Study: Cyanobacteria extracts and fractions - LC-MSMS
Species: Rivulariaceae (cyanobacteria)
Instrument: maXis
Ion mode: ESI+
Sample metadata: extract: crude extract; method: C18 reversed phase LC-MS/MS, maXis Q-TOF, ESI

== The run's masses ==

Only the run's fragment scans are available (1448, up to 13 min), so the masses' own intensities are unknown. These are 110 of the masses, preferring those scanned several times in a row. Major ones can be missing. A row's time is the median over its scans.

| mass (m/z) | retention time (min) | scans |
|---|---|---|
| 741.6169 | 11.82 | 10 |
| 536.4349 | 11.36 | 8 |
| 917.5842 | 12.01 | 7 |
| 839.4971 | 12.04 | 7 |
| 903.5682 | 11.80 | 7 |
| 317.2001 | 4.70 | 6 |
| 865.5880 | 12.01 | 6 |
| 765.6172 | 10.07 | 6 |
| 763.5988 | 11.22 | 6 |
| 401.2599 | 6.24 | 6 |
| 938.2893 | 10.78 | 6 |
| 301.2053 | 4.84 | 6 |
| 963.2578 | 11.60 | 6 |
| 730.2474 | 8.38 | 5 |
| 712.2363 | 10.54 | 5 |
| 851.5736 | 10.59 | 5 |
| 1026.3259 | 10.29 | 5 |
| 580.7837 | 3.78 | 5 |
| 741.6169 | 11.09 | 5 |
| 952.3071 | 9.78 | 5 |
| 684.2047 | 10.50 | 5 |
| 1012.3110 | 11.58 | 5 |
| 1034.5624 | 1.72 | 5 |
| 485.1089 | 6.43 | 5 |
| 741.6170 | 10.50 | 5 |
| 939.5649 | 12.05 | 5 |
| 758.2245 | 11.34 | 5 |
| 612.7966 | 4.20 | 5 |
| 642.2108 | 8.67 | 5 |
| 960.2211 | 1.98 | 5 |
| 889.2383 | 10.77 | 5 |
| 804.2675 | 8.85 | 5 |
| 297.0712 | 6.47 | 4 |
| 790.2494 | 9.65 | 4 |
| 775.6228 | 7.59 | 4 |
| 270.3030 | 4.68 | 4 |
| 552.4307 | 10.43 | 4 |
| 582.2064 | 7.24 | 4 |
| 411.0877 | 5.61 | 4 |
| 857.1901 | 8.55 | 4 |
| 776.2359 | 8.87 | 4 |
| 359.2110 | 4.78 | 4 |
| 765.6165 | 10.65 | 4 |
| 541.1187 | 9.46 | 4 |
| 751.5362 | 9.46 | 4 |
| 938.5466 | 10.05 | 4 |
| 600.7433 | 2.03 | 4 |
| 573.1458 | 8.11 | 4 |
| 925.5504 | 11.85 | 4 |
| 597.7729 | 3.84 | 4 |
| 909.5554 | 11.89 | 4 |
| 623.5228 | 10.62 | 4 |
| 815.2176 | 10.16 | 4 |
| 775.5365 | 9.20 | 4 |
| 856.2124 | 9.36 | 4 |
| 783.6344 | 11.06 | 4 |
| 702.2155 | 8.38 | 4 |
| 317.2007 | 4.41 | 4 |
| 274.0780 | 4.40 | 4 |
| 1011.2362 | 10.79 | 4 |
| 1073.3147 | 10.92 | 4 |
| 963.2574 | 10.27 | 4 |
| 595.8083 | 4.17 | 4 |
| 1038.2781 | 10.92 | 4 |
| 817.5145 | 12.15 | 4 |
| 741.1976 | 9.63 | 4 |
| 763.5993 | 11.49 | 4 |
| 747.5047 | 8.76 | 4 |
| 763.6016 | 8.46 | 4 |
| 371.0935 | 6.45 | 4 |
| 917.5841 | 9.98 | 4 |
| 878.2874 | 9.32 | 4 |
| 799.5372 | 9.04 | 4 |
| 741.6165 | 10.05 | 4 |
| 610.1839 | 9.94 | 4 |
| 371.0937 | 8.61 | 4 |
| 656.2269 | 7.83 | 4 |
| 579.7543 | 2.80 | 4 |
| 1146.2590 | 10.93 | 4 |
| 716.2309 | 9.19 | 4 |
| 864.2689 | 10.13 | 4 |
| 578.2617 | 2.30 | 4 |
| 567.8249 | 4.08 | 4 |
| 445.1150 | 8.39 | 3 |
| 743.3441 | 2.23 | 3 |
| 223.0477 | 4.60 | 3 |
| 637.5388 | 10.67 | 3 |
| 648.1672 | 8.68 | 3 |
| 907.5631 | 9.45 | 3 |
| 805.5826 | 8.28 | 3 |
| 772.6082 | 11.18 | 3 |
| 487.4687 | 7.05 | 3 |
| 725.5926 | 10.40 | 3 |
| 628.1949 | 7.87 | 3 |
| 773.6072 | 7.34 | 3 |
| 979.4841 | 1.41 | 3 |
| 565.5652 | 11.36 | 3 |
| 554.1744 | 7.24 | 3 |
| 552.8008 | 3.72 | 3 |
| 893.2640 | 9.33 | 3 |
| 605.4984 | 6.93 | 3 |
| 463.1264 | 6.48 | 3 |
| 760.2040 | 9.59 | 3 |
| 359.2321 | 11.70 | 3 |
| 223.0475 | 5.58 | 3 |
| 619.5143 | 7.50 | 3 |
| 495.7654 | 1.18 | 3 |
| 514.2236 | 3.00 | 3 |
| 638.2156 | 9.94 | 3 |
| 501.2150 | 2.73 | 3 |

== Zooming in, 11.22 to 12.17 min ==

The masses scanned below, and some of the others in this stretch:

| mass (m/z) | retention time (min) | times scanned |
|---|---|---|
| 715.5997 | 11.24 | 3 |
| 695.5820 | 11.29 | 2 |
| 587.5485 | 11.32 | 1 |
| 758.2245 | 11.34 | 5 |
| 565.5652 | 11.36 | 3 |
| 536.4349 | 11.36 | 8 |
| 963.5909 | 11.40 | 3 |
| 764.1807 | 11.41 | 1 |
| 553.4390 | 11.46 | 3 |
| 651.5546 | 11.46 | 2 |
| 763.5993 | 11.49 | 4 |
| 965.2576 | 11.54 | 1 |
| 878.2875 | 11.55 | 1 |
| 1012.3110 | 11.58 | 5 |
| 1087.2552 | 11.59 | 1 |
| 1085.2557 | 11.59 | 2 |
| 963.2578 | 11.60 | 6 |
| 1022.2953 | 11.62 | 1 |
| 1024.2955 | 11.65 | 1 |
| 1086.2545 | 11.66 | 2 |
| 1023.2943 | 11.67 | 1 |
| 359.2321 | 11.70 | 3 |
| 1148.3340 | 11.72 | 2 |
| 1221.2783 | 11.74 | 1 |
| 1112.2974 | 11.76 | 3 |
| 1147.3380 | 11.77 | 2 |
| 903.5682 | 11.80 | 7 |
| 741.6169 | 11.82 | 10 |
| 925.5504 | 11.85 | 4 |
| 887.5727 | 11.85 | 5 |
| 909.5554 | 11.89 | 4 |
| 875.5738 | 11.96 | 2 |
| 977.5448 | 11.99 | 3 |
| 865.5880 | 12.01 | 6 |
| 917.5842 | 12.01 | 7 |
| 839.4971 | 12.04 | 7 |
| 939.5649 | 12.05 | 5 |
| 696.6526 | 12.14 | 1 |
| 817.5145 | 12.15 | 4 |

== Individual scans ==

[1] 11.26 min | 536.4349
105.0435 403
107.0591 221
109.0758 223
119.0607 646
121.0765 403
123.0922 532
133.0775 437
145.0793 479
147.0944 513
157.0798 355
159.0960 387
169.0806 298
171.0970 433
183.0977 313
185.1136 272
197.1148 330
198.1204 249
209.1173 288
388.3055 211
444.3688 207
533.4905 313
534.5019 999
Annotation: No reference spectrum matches. No formula scored well. Low-mass fragments fit 123.0922 C7H11N2+, 109.0758 C6H9N2+.

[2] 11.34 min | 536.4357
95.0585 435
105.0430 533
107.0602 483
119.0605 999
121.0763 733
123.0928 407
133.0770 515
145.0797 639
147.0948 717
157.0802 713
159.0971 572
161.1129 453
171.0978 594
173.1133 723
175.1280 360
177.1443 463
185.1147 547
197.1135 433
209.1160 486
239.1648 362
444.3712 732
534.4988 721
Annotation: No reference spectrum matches. No formula scored well. Low-mass fragments fit 123.0928 C7H11N2+.

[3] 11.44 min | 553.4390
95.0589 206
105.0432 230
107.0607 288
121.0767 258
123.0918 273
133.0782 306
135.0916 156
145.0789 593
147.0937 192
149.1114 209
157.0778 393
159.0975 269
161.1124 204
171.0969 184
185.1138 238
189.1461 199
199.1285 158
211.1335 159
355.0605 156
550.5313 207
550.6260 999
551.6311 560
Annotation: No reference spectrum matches. No formula scored well. Low-mass fragments fit 123.0918 C7H11N2+.

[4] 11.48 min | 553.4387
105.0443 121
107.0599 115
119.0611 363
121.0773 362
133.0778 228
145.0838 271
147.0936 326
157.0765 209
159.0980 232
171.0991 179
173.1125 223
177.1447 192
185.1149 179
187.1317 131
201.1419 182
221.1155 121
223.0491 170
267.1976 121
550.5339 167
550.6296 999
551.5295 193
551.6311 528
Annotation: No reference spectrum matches. No formula scored well. Low-mass fragments fit 107.0599 C6H7N2+.

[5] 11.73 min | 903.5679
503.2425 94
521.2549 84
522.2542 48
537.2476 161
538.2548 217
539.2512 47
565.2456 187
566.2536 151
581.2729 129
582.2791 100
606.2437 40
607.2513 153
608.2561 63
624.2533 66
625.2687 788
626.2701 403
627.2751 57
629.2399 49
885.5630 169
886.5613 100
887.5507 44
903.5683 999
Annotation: [M+H]+ of C55H74N4O7; a weak lead is C=Cc1c(C)c2cc3nc(c4c5nc(cc6[nH]c(cc1[nH]2)c(C)c6CC)C(C)=C5C(=O)OC4(O)C(=O)OC)C(CCC(=O)OCC=C(C)CCCC(C)CCCC(C)CCCC(C)C)C3C or something close to it. This ion alone may not settle the call. (p = 0.65).
Annotated peaks: 537.2476 = C32H33N4O4+ | 565.2456 = C33H33N4O5+ | 566.2536 = C35H36NO6+ | 581.2729 = C34H37N4O5+ | 606.2437 = C37H36NO7+ | 607.2513 = C35H35N4O6+ | 625.2687 = C35H37N4O7+ | 903.5683 = C55H75N4O7+ precursor

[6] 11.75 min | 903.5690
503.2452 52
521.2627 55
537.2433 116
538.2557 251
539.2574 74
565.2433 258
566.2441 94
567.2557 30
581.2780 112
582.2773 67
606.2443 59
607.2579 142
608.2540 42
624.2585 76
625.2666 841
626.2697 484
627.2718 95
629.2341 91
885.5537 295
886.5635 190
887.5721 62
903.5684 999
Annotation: [M+H]+ of C55H74N4O7; a weak lead is C=Cc1c(C)c2cc3nc(c4c5nc(cc6[nH]c(cc1[nH]2)c(C)c6CC)C(C)=C5C(=O)OC4(O)C(=O)OC)C(CCC(=O)OCC=C(C)CCCC(C)CCCC(C)CCCC(C)C)C3C or something close to it. This ion alone may not settle the call. (p = 0.65).
Annotated peaks: 521.2627 = C30H37N2O6+ | 565.2433 = C33H33N4O5+ | 581.2780 = C34H37N4O5+ | 606.2443 = C37H36NO7+ | 607.2579 = C35H35N4O6+ | 625.2666 = C35H37N4O7+ | 885.5537 = C55H73N4O6+ (H2O lost) | 903.5684 = C55H75N4O7+ precursor

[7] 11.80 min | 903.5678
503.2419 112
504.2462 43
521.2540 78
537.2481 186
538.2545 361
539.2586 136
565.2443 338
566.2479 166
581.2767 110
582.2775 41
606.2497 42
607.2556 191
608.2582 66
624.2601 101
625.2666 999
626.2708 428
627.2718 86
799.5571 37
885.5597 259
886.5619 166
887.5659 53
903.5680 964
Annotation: [M+H]+ of C55H74N4O7; a weak lead is C=Cc1c(C)c2cc3nc(c4c5nc(cc6[nH]c(cc1[nH]2)c(C)c6CC)C(C)=C5C(=O)OC4(O)C(=O)OC)C(CCC(=O)OCC=C(C)CCCC(C)CCCC(C)CCCC(C)C)C3C or something close to it. This ion alone may not settle the call. (p = 0.65).
Annotated peaks: 537.2481 = C32H33N4O4+ | 565.2443 = C33H33N4O5+ | 581.2767 = C34H37N4O5+ | 606.2497 = C37H36NO7+ | 607.2556 = C35H35N4O6+ | 625.2666 = C35H37N4O7+ | 903.5680 = C55H75N4O7+ precursor

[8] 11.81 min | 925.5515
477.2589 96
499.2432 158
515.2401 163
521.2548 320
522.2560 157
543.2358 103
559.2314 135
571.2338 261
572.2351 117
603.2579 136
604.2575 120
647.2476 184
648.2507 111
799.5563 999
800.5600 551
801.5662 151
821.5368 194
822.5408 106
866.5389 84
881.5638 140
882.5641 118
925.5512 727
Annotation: Elutes with scan 5, and the two masses fit one molecule, C55H74N4O7, as [M+H]+ there and [M+Na]+ here. Likely C=Cc1c(C)c2cc3nc(c4c5nc(cc6[nH]c(cc1[nH]2)c(C)c6CC)C(C)=C5C(=O)OC4(O)C(=O)OC)C(CCC(=O)OCC=C(C)CCCC(C)CCCC(C)CCCC(C)C)C3C or a close isomer (C55H74N4O7, [M+Na]+). (p = 0.71).
Annotated peaks: 799.5563 = C52H71N4O3+ (C3H3NaO4 lost) | 925.5512 = C55H74N4NaO7+ precursor

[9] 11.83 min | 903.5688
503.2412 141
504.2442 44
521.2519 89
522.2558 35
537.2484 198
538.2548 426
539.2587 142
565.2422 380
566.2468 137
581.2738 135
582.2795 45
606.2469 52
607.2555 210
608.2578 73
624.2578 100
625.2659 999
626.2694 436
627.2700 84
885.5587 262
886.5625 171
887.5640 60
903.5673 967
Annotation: Comes out with scan 8, and together they fit one molecule, C55H74N4O7, as [M+Na]+ there and [M+H]+ here. [M+H]+ of C55H74N4O7; a weak lead is C=Cc1c(C)c2cc3nc(c4c5nc(cc6[nH]c(cc1[nH]2)c(C)c6CC)C(C)=C5C(=O)OC4(O)C(=O)OC)C(CCC(=O)OCC=C(C)CCCC(C)CCCC(C)CCCC(C)C)C3C or something close to it. This ion alone may not settle the call. (p = 0.65).
Annotated peaks: 537.2484 = C32H33N4O4+ | 565.2422 = C33H33N4O5+ | 581.2738 = C34H37N4O5+ | 606.2469 = C37H36NO7+ | 607.2555 = C35H35N4O6+ | 625.2659 = C35H37N4O7+ | 885.5587 = C55H73N4O6+ (H2O lost) | 903.5673 = C55H75N4O7+ precursor

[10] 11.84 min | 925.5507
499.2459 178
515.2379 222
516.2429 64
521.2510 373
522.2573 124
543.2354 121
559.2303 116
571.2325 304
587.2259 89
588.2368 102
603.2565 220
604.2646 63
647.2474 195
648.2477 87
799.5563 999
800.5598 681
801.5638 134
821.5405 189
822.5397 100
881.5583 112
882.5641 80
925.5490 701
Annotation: Comes out with scan 5, and the two masses fit one molecule, C55H74N4O7, as [M+H]+ there and [M+Na]+ here. Likely C=Cc1c(C)c2cc3nc(c4c5nc(cc6[nH]c(cc1[nH]2)c(C)c6CC)C(C)=C5C(=O)OC4(O)C(=O)OC)C(CCC(=O)OCC=C(C)CCCC(C)CCCC(C)CCCC(C)C)C3C or a close isomer (C55H74N4O7, [M+Na]+). (p = 0.71).
Annotated peaks: 799.5563 = C52H71N4O3+ (C3H3NaO4 lost) | 881.5583 = C54H74N4NaO5+ (CO2 lost) | 925.5490 = C55H74N4NaO7+ precursor

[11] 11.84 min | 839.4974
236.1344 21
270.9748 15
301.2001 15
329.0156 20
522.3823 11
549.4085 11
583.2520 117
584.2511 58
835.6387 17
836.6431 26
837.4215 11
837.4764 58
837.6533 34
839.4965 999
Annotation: Tentative composition C46H72NaO12+. This scan alone may not settle the call.

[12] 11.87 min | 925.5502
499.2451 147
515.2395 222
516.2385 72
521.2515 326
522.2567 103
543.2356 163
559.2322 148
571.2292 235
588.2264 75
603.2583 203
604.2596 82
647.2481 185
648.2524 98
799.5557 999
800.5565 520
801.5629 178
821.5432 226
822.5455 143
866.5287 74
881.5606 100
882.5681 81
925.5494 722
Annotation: Appears at about the same time as scan 5, and together they fit one molecule, C55H74N4O7, as [M+H]+ there and [M+Na]+ here. Likely C=Cc1c(C)c2cc3nc(c4c5nc(cc6[nH]c(cc1[nH]2)c(C)c6CC)C(C)=C5C(=O)OC4(O)C(=O)OC)C(CCC(=O)OCC=C(C)CCCC(C)CCCC(C)CCCC(C)C)C3C or a close isomer (C55H74N4O7, [M+Na]+). (p = 0.71).
Annotated peaks: 799.5557 = C52H71N4O3+ (C3H3NaO4 lost) | 881.5606 = C54H74N4NaO5+ (CO2 lost) | 925.5494 = C55H74N4NaO7+ precursor

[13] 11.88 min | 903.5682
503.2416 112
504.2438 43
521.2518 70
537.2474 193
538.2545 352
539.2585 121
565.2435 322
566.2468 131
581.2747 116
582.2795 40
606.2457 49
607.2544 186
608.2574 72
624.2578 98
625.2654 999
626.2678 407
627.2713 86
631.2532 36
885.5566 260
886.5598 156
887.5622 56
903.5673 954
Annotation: Elutes with scan 8, and the two masses fit one molecule, C55H74N4O7, as [M+Na]+ there and [M+H]+ here. [M+H]+ of C55H74N4O7; a weak lead is C=Cc1c(C)c2cc3nc(c4c5nc(cc6[nH]c(cc1[nH]2)c(C)c6CC)C(C)=C5C(=O)OC4(O)C(=O)OC)C(CCC(=O)OCC=C(C)CCCC(C)CCCC(C)CCCC(C)C)C3C or something close to it. This ion alone may not settle the call. (p = 0.65).
Annotated peaks: 537.2474 = C32H33N4O4+ | 565.2435 = C33H33N4O5+ | 581.2747 = C34H37N4O5+ | 606.2457 = C37H36NO7+ | 607.2544 = C35H35N4O6+ | 625.2654 = C35H37N4O7+ | 885.5566 = C55H73N4O6+ (H2O lost) | 903.5673 = C55H75N4O7+ precursor

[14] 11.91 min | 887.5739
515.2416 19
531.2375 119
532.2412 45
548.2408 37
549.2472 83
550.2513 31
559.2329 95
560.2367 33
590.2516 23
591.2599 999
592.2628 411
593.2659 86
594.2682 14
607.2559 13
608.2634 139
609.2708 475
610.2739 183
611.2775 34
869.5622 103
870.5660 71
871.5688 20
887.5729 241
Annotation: Tentative composition C55H75N4O6+. The call may need more than this one scan. (p = 0.62).
Chance of each structure for C55H74N4O6 [M+H]+: Bacteriochlorophyll B, CC=C1c2cc3[nH]c4c(c3C)C(=O)C(C(=O)OC)c4c3nc(cc4[nH]c(cc(n2)C1C)c(C(C)=O)c4C)C(C)C3CCC(=O)OCC=C(C)CCCC(C)CCCC(C)CCCC(C)C, p=0.10 | C=Cc1c2[nH]c(c1C)C=C1NC(=C3c4[nH]c(c(C)c4C(=O)C3C(=O)OC)C=c3[nH]c(c(C=O)c3CC)=C2)C(CCC(=O)OCC=C(C)CCCC(C)CCCC(C)CCCC(C)C)C1C, p=0.03 | none of these, p=0.87
Annotated peaks: 531.2375 = C33H31N4O3+ | 549.2472 = C33H33N4O4+ | 559.2329 = C34H31N4O4+ | 591.2599 = C35H35N4O5+ | 609.2708 = C35H37N4O6+ | 869.5622 = C55H73N4O5+ (H2O lost) | 887.5729 = C55H75N4O6+ precursor

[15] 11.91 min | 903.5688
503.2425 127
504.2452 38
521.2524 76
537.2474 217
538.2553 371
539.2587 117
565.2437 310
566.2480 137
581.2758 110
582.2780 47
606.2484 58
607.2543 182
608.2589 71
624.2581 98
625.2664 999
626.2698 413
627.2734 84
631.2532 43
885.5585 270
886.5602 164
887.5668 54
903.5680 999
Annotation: Comes out with scan 8, and together they fit one molecule, C55H74N4O7, as [M+Na]+ there and [M+H]+ here. [M+H]+ of C55H74N4O7; a weak lead is C=Cc1c(C)c2cc3nc(c4c5nc(cc6[nH]c(cc1[nH]2)c(C)c6CC)C(C)=C5C(=O)OC4(O)C(=O)OC)C(CCC(=O)OCC=C(C)CCCC(C)CCCC(C)CCCC(C)C)C3C or something close to it. This ion alone may not settle the call. (p = 0.65).
Annotated peaks: 537.2474 = C32H33N4O4+ | 565.2437 = C33H33N4O5+ | 581.2758 = C34H37N4O5+ | 606.2484 = C37H36NO7+ | 607.2543 = C35H35N4O6+ | 625.2664 = C35H37N4O7+ | 885.5585 = C55H73N4O6+ (H2O lost) | 903.5680 = C55H75N4O7+ precursor

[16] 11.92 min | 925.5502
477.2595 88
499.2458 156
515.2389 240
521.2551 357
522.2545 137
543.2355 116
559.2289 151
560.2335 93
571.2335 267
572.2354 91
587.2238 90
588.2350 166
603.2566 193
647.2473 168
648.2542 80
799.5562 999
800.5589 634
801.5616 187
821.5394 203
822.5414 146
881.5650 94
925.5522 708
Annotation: Appears at about the same time as scan 5, and together they fit one molecule, C55H74N4O7, as [M+H]+ there and [M+Na]+ here. Likely C=Cc1c(C)c2cc3nc(c4c5nc(cc6[nH]c(cc1[nH]2)c(C)c6CC)C(C)=C5C(=O)OC4(O)C(=O)OC)C(CCC(=O)OCC=C(C)CCCC(C)CCCC(C)CCCC(C)C)C3C or a close isomer (C55H74N4O7, [M+Na]+). (p = 0.71).
Annotated peaks: 560.2335 = C29H35N3NaO7+ | 799.5562 = C52H71N4O3+ (C3H3NaO4 lost) | 925.5522 = C55H74N4NaO7+ precursor

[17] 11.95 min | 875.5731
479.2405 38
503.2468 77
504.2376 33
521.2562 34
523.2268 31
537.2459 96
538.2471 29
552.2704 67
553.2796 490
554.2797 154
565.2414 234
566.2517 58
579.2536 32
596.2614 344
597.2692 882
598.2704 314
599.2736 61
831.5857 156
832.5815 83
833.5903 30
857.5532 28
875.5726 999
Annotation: Tentative composition C54H75N4O6+. (p = 0.67). Class: Tetrapyrroles and derivatives.
Annotated peaks: 503.2468 = C32H31N4O2+ | 537.2459 = C32H33N4O4+ | 552.2704 = C35H38NO5+ | 553.2796 = C33H37N4O4+ | 565.2414 = C33H33N4O5+ | 566.2517 = C35H36NO6+ | 597.2692 = C34H37N4O6+ | 875.5726 = C54H75N4O6+ precursor

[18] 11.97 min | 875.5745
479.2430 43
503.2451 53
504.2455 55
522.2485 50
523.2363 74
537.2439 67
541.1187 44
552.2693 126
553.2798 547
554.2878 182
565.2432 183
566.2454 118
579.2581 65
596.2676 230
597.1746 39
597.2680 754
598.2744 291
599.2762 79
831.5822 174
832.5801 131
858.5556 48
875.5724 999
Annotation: Tentative composition C54H75N4O6+. (p = 0.67).
Annotated peaks: 504.2455 = C29H34N3O5+ | 523.2363 = C31H31N4O4+ | 552.2693 = C35H38NO5+ | 553.2798 = C33H37N4O4+ | 554.2878 = C35H40NO5+ | 565.2432 = C33H33N4O5+ | 579.2581 = C34H35N4O5+ | 597.2680 = C34H37N4O6+ | 831.5822 = C53H75N4O4+ (CO2 lost) | 875.5724 = C54H75N4O6+ precursor

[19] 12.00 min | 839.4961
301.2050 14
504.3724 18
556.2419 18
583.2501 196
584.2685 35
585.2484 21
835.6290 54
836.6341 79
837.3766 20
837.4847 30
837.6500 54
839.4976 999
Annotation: Tentative composition C46H72NaO12+. This scan alone may not settle the call.

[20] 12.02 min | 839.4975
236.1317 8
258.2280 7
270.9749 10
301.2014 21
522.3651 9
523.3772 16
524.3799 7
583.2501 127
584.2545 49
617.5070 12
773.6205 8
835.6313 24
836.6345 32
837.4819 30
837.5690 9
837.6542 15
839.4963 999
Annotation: Tentative composition C46H72NaO12+. (p = 0.85).
Annotated peaks: 301.2014 = C16H29O5+ | 583.2501 = C30H40NaO10+ | 839.4963 = C46H72NaO12+ precursor

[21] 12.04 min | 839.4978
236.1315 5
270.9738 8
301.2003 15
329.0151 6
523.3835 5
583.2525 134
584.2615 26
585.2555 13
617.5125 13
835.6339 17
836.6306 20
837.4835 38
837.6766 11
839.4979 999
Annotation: Tentative composition C46H72NaO12+. (p = 0.85). Class: Steroids and steroid derivatives.
Annotated peaks: 329.0151 = C12H9O11+ | 523.3835 = C27H55O9+ | 583.2525 = C30H40NaO10+ | 839.4979 = C46H72NaO12+ precursor

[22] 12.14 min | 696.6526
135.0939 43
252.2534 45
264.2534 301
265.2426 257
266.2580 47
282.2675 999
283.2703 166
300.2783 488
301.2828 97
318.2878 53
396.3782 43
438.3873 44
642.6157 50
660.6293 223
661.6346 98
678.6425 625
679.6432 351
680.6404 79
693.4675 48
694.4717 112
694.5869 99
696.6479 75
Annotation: Tentative composition C43H86NO5+.

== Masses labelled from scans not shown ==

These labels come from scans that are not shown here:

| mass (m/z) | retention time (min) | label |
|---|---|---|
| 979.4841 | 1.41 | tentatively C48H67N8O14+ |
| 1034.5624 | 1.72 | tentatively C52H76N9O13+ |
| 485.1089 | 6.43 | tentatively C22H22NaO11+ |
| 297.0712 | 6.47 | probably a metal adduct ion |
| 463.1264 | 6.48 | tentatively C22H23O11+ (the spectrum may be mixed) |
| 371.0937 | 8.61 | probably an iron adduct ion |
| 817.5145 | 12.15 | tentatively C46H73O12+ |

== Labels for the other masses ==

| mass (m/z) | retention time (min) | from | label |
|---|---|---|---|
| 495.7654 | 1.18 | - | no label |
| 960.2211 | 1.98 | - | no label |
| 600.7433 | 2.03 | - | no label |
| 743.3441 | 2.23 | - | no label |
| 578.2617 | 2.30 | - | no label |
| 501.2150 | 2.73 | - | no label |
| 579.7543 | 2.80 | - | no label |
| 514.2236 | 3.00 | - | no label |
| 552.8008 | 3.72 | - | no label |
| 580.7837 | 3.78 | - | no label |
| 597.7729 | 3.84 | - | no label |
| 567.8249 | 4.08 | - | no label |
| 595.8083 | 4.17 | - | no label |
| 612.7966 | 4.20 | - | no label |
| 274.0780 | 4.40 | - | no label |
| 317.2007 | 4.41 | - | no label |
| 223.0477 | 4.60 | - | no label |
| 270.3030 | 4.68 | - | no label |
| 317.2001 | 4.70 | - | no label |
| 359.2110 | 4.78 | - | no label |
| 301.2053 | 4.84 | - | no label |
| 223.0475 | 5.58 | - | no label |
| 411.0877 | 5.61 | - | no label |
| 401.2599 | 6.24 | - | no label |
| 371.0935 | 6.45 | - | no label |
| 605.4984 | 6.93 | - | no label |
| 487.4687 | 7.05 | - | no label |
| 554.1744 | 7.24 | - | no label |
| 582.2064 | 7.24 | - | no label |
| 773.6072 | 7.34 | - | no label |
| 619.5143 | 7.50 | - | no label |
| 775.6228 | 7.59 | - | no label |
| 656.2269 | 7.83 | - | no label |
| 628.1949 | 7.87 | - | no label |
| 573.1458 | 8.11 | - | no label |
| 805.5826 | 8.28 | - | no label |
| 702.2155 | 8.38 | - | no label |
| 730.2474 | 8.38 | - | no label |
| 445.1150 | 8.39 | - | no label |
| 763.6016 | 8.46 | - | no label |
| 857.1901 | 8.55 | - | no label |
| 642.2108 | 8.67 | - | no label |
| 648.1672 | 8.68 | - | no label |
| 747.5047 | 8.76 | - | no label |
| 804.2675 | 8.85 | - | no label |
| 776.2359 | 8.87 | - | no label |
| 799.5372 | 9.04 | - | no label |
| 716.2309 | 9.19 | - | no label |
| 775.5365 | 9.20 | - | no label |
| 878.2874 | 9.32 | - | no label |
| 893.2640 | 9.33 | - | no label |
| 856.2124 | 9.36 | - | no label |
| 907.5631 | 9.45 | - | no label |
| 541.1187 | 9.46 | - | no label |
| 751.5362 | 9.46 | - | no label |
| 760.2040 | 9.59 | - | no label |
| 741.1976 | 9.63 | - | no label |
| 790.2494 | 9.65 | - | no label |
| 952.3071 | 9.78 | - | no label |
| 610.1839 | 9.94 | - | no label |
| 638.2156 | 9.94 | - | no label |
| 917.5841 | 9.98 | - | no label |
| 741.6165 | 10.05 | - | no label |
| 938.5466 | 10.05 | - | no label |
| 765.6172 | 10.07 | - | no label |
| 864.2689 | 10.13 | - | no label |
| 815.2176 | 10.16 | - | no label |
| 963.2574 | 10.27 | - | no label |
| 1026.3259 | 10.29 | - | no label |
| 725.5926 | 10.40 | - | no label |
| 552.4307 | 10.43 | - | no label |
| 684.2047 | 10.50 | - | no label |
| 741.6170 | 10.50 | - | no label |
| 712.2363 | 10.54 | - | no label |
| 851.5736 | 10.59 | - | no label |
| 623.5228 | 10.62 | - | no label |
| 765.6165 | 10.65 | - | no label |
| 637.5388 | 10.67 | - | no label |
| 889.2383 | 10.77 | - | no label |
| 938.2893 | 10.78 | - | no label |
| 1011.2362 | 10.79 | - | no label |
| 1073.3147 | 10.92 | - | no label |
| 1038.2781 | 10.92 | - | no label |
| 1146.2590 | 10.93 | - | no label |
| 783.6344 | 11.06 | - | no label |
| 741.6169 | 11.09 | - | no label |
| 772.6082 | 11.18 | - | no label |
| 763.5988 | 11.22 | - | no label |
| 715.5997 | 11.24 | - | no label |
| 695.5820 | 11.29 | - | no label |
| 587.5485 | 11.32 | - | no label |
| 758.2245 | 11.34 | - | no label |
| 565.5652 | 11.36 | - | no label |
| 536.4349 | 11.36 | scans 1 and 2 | no label |
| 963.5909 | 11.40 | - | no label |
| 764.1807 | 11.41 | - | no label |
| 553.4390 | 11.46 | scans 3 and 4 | no label |
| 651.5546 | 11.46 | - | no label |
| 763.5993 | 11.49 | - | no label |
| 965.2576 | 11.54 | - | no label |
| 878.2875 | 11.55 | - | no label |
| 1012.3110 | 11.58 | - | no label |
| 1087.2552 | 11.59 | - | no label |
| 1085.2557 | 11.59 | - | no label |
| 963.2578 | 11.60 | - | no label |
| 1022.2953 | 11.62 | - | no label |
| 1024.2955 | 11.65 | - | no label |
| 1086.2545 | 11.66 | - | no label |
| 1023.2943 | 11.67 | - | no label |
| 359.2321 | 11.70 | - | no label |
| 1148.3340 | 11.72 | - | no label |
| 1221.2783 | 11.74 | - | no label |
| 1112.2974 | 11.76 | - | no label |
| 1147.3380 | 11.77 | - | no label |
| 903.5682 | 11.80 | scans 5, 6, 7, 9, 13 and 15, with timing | probably [M+H]+ of the molecule that gives 925.5504 (C55H74N4O7) |
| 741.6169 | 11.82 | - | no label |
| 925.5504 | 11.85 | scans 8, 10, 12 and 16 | likely C=Cc1c(C)c2cc3nc(c4c5nc(cc6[nH]c(cc1[nH]2)c(C)c6CC)C(C)=C5C(=O)OC4(O)C(=O)OC)C(CCC(=O)OCC=C(C)CCCC(C)CCCC(C)CCCC(C)C)C3C or an isomer, C55H74N4O7 [M+Na]+ |
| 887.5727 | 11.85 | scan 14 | tentatively C55H75N4O6+ |
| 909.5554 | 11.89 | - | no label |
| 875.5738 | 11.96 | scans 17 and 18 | tentatively C54H75N4O6+ |
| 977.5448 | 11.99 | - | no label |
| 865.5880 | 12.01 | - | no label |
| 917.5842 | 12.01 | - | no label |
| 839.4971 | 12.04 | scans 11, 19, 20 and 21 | tentatively C46H72NaO12+ |
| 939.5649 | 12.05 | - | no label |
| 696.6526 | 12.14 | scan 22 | tentatively C43H86NO5+ |

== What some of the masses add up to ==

- At 11.85 min, 2 masses probably come from one molecule, likely C=Cc1c(C)c2cc3nc(c4c5nc(cc6[nH]c(cc1[nH]2)c(C)c6CC)C(C)=C5C(=O)OC4(O)C(=O)OC)C(CCC(=O)OCC=C(C)CCCC(C)CCCC(C)CCCC(C)C)C3C or an isomer (C55H74N4O7): 925.5504 [M+Na]+ and 903.5682 [M+H]+.